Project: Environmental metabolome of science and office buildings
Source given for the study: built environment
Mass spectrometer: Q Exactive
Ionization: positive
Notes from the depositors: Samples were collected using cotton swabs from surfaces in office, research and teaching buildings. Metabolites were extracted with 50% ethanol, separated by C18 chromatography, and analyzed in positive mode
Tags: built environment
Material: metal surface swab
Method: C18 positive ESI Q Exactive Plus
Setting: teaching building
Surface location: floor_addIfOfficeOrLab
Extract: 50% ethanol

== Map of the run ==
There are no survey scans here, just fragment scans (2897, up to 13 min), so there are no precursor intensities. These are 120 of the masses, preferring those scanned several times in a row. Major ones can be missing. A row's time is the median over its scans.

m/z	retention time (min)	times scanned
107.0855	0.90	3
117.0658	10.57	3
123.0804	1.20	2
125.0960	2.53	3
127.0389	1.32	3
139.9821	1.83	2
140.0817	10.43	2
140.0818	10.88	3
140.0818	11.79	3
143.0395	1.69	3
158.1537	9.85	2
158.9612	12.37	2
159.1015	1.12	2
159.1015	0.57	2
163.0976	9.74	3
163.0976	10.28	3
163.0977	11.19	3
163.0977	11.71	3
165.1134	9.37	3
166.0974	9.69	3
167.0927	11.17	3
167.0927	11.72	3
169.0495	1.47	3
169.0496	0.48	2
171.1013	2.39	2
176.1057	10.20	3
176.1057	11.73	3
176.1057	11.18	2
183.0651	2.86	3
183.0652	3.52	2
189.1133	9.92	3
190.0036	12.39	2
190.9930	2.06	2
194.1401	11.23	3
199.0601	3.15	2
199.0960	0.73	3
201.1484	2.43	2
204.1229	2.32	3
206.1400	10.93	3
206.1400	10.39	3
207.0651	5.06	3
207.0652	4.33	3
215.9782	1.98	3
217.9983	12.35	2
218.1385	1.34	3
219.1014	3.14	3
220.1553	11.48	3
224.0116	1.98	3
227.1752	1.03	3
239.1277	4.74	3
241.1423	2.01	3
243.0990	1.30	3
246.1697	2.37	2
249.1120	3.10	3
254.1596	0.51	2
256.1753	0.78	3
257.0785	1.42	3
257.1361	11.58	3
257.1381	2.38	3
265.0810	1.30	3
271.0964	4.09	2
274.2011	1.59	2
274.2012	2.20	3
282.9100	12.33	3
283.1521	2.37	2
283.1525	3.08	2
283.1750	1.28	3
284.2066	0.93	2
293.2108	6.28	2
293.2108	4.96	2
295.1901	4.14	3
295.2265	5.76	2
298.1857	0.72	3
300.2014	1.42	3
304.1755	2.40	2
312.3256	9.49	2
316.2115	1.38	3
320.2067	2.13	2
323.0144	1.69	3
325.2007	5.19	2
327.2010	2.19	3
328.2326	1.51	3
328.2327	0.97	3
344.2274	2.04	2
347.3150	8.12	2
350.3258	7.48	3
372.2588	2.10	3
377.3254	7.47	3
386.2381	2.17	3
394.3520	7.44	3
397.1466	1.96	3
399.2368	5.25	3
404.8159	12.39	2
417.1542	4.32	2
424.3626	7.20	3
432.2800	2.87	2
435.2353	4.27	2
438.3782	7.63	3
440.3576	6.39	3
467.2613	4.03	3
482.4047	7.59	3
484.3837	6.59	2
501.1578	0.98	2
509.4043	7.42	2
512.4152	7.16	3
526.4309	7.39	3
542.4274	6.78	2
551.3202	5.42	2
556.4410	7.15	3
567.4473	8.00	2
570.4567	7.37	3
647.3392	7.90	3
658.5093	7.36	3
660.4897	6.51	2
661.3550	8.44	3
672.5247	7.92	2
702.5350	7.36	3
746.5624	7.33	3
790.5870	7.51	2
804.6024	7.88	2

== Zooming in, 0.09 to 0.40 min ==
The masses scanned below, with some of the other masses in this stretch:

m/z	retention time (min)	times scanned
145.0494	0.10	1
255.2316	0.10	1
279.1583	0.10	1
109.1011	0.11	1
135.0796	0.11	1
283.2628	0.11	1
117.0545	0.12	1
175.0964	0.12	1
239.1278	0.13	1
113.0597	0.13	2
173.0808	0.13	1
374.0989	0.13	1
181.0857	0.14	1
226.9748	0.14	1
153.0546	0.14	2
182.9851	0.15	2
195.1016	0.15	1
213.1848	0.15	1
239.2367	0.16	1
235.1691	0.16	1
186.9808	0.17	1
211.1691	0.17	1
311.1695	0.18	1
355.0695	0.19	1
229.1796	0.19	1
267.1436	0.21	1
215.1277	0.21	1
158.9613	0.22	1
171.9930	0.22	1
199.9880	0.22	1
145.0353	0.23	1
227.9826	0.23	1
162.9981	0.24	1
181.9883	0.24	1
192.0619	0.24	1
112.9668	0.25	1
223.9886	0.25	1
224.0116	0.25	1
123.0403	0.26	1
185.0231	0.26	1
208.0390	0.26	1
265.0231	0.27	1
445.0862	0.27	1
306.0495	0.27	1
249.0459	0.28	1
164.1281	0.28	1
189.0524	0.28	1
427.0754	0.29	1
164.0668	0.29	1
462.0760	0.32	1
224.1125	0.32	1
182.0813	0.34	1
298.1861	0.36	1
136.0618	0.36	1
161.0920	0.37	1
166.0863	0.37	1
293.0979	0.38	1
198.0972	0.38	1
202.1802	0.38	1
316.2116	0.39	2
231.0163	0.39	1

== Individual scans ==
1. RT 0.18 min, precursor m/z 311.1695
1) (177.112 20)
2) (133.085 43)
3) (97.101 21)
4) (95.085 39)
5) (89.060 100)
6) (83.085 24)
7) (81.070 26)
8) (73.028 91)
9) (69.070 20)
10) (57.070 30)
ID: C13H27O8+; most likely C13H26O8 as [M+H]+. No structure assigned. Estimated probability 0.75.
Peak assignments:
  57.070 = C4H9+
  69.070 = C5H9+
  73.028 = C3H5O2+
  81.070 = C6H9+
  83.085 = C6H11+
  89.060 = C4H9O2+
  95.085 = C7H11+
  97.101 = C7H13+
  133.085 = C6H13O3+ (C7H14O5 lost)
  177.112 = C8H17O4+ (C5H10O4 lost)
Possible structures for C13H26O8 [M+H]+ (probability):
  O=COCCOCCOCCOCCOCCOCCO: 48%
  O=C(O)CCOCCOCCOCCOCCOCCO: 4%
  other: 48%

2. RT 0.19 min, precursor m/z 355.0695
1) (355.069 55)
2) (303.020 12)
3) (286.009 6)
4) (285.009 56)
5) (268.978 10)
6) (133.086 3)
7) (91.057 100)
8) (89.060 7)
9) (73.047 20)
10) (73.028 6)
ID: Likely siloxane background ion. Estimated probability 0.95.

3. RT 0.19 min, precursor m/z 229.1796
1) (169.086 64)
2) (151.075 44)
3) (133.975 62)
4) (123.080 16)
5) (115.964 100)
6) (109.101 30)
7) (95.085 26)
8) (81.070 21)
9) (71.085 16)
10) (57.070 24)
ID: Best ion formula, uncertain: C13H25O3+. Some main peaks are unassigned, so the spectrum may be mixed.

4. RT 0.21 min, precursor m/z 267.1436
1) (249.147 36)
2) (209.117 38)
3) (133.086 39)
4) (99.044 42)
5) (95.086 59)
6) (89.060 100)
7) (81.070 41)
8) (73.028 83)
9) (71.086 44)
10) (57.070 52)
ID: C11H23O7+; most likely C11H22O7 as [M+H]+. No structure assigned. Estimated probability 0.76.
Peak assignments:
  57.070 = C4H9+
  71.086 = C5H11+ (C6H12O7 lost)
  73.028 = C3H5O2+ (C8H18O5 lost)
  81.070 = C6H9+
  89.060 = C4H9O2+ (C7H14O5 lost)
  95.086 = C7H11+
  99.044 = C5H7O2+
  133.086 = C6H13O3+ (C5H10O4 lost)
Possible structures for C11H22O7 [M+H]+ (probability):
  O=COCCOCCOCCOCCOCCO (in silico): 20%
  other: 80%

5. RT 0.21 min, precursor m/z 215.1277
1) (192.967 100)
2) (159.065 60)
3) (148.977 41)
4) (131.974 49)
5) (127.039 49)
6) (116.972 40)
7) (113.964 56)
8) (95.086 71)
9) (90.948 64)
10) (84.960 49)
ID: Losses from the precursor: C4H8 to 159.065. Small ions: 159.065 C7H11O4+, 127.039 C6H7O3+, 95.086 C7H11+. No confident formula. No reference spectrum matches.

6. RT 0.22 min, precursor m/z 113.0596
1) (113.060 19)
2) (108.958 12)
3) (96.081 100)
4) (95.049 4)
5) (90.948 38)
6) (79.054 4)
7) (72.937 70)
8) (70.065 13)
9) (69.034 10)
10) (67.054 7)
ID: Small ions: 69.034 C4H5O+, 67.054 C5H7+. No confident formula. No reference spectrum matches.

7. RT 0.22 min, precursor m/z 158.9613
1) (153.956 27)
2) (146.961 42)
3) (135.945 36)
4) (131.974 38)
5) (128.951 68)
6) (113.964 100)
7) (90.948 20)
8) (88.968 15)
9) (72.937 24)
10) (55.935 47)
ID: Likely salt cluster ion. Estimated probability 0.80.

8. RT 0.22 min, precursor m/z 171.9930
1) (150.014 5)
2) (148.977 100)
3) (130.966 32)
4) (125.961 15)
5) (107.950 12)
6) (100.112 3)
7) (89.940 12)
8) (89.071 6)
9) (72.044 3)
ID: Likely inorganic or metal-containing ion. Estimated probability 0.80.

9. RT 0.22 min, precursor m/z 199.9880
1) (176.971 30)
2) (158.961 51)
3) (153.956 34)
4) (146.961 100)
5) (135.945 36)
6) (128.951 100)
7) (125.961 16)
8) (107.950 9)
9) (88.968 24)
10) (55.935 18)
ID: Likely inorganic or metal-containing ion. Estimated probability 0.80.

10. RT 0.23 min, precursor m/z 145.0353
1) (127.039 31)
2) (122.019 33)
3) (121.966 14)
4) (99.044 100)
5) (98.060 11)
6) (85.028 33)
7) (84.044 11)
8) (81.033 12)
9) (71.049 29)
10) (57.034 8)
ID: Small ions: 99.044 C5H7O2+, 85.028 C4H5O2+, 84.044 C4H6NO+, 81.033 C5H5O+, 71.049 C4H7O+. No confident formula. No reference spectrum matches.

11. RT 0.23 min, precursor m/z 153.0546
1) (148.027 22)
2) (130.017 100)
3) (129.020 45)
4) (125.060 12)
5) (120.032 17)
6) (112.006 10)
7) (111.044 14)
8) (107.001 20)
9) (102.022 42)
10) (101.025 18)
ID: Best ion formula, uncertain: C8H9O3+. Some main peaks are unassigned, so the spectrum may be mixed.

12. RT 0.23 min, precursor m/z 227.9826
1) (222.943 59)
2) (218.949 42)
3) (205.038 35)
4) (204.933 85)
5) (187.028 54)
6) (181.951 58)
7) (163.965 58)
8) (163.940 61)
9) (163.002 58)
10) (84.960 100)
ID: Likely inorganic or metal-containing ion. This scan alone may not settle the call. Estimated probability 0.78.

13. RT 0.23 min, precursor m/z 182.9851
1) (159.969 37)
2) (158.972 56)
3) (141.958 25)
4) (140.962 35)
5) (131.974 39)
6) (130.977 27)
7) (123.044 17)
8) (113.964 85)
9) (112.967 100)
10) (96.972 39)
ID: Likely inorganic or metal-containing ion. Estimated probability 0.80.

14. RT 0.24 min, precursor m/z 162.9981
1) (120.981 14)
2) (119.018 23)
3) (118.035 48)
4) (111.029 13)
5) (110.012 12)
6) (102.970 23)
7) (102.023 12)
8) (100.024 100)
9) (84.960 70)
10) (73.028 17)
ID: No confident formula. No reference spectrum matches.

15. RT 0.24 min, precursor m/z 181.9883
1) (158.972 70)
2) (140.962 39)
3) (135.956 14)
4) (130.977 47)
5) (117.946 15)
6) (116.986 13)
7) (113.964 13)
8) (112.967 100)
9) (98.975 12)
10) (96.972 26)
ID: Likely inorganic or metal-containing ion. Estimated probability 0.80.

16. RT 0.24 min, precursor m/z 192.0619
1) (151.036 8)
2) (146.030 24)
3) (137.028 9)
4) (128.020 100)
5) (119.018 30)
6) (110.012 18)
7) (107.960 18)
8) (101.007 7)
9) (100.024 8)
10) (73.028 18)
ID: Small ions: 73.028 C3H5O2+. No confident formula. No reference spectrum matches.

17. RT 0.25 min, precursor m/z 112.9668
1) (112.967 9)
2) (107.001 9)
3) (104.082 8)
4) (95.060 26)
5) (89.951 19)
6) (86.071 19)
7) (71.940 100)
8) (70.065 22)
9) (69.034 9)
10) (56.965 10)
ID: No confident formula. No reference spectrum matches.

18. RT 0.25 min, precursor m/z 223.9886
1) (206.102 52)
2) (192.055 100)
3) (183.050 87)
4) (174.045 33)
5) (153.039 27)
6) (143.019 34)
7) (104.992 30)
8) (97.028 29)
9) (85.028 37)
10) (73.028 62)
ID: Likely inorganic or metal-containing ion. This scan alone may not settle the call. Estimated probability 0.78.

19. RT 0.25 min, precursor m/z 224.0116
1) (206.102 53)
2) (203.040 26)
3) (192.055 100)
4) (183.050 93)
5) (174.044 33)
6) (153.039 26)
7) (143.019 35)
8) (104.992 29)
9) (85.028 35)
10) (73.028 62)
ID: Likely inorganic or metal-containing ion. This scan alone may not settle the call. Estimated probability 0.78.

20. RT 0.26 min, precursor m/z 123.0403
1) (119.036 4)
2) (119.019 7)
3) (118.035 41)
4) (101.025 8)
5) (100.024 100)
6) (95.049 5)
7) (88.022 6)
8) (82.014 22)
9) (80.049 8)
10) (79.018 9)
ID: Likely magnesium adduct ion: MgC4H7N2O+. Estimated probability 0.89.

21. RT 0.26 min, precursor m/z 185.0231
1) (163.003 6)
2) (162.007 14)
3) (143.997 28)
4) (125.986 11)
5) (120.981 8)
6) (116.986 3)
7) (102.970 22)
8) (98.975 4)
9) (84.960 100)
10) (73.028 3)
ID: Likely calcium adduct ion: CaC5H9N2O3+. Estimated probability 0.72.

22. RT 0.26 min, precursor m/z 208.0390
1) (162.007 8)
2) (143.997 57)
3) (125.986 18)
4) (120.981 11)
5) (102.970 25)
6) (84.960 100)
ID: Likely calcium adduct ion: CaC7H10N3O2+. Estimated probability 0.80.

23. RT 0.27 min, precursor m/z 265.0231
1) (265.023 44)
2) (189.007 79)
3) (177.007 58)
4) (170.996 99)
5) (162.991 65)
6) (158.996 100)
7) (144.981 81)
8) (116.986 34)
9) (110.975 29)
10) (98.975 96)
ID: Likely calcium adduct ion: CaC7H13O8+. Estimated probability 0.97.

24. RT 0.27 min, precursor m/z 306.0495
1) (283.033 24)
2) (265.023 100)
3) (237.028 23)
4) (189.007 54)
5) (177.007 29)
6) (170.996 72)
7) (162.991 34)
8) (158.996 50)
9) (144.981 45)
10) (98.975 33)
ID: Likely metal adduct ion. Estimated probability 0.81.

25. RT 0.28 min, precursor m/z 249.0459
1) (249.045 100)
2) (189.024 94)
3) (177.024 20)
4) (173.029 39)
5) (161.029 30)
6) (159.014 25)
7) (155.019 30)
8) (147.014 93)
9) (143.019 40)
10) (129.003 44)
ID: Losses from the precursor: C2H4O2 to 189.024. No confident formula. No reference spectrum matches.

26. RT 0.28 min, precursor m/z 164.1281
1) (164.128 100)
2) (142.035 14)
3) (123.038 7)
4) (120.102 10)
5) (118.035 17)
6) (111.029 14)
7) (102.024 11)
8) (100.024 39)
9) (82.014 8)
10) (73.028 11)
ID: Best ion formula, uncertain: C7H18NO3+.

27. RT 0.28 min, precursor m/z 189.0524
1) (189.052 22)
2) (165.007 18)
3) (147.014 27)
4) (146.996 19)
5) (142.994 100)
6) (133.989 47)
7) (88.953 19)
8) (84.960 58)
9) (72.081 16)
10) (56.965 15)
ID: Small ions: 72.081 C4H10N+. No confident formula. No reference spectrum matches.

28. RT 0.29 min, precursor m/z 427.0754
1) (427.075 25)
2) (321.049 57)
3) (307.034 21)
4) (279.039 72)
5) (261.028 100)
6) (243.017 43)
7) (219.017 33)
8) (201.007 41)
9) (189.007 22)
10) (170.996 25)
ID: No confident formula. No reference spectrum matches.

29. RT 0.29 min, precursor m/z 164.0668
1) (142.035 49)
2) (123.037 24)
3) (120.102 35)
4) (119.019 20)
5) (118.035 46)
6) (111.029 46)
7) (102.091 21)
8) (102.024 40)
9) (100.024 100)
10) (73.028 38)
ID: Small ions: 73.028 C3H5O2+. No confident formula. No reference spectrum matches.

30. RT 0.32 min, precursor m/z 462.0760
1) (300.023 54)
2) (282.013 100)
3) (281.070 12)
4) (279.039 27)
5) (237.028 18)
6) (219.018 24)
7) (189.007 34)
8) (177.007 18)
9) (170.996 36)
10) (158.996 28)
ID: Losses from the precursor: C6H10O5 to 300.023, C6H12O6 to 282.013. No confident formula. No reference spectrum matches.

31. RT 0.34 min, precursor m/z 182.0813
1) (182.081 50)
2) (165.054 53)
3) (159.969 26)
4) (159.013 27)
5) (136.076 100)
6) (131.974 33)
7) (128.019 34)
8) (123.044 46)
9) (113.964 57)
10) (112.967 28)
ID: Likely Tyrosine, NC(Cc1ccc(O)cc1)C(=O)O (C9H11NO3, [M+H]+). Estimated probability 0.75.
Peak assignments:
  123.044 = C7H7O2+ (C2H5NO lost)
  136.076 = C8H10NO+ tyrosine immonium
  165.054 = C9H9O3+ (NH3 lost)
  182.081 = C9H12NO3+ (precursor)
Possible structures for C9H11NO3 [M+H]+ (probability):
  Tyrosine, NC(Cc1ccc(O)cc1)C(=O)O: 75%
  other: 25%

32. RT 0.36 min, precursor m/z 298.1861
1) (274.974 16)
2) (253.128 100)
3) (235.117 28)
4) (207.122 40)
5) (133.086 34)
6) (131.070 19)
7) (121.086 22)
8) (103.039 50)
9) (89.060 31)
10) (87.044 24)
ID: C12H28NO7+; most likely C12H24O7 as [M+NH4]+. No structure assigned. This scan alone may not settle the call. Estimated probability 0.89.
Peak assignments:
  87.044 = C4H7O2+
  89.060 = C4H9O2+
  103.039 = C4H7O3+
  121.086 = C5H13O3+ (C7H15NO4 lost)
  131.070 = C6H11O3+
  133.086 = C6H13O3+ (C6H15NO4 lost)
  207.122 = C9H19O5+ (C3H9NO2 lost)
  235.117 = C10H19O6+
  253.128 = C10H21O7+ (C2H7N lost)
Possible structures for C12H24O7 [M+NH4]+ (probability):
  CCOC(=O)COCCOCCOCCOCCO: 43%
  other: 57%

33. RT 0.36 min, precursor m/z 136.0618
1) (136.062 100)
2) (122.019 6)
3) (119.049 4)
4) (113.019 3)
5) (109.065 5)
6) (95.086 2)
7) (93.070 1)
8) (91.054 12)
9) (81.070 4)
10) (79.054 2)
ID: Best ion formula, uncertain: C5H6N5+.

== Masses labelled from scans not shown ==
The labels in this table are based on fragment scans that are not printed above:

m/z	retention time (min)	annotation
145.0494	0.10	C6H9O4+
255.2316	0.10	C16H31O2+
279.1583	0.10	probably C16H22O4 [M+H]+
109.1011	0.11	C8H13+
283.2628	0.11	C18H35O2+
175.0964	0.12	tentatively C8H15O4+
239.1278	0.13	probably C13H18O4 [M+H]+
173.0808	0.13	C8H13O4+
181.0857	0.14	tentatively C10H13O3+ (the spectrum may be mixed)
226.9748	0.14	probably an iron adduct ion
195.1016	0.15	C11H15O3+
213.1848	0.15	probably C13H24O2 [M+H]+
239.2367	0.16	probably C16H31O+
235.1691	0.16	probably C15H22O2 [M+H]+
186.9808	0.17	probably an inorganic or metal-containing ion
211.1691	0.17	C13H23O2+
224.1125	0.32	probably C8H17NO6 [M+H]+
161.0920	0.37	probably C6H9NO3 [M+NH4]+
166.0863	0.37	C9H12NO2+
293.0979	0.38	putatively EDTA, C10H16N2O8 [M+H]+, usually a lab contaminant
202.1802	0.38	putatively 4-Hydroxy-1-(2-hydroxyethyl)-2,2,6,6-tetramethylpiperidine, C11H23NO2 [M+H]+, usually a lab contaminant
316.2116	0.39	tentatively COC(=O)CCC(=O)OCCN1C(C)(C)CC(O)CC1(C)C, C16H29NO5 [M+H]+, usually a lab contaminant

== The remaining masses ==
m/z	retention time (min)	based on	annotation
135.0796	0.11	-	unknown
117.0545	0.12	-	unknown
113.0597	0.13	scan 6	unknown
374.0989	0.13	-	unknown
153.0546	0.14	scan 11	tentatively C8H9O3+ (the spectrum may be mixed)
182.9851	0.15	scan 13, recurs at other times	probably an inorganic or metal-containing ion (perhaps background, or a peak's tail)
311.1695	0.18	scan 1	probably C13H26O8 [M+H]+
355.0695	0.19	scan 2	probably a siloxane background ion
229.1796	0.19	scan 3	tentatively C13H25O3+ (the spectrum may be mixed)
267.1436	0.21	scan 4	probably C11H22O7 [M+H]+
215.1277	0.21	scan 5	unknown
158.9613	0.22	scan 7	probably a salt cluster ion
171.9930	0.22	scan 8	probably an inorganic or metal-containing ion
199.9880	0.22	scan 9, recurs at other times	probably an inorganic or metal-containing ion (perhaps background, or a peak's tail)
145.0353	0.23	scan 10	unknown
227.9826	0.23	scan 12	probably an inorganic or metal-containing ion
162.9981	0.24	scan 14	unknown
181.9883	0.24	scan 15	probably an inorganic or metal-containing ion
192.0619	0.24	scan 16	unknown
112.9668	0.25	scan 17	unknown
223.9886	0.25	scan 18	probably an inorganic or metal-containing ion
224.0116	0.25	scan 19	probably an inorganic or metal-containing ion
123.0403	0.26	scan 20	probably a magnesium adduct ion
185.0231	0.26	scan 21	probably a calcium adduct ion
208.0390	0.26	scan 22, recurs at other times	probably a calcium adduct ion (perhaps background, or a peak's tail)
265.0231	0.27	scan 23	probably a calcium adduct ion
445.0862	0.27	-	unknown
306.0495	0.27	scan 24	probably a metal adduct ion
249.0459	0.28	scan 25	unknown
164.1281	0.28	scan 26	tentatively C7H18NO3+
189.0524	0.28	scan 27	unknown
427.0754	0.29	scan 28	unknown
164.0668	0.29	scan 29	unknown
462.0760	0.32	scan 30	unknown
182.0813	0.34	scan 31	likely Tyrosine, C9H11NO3 [M+H]+
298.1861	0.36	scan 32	probably C12H24O7 [M+NH4]+
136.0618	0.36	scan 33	tentatively C5H6N5+
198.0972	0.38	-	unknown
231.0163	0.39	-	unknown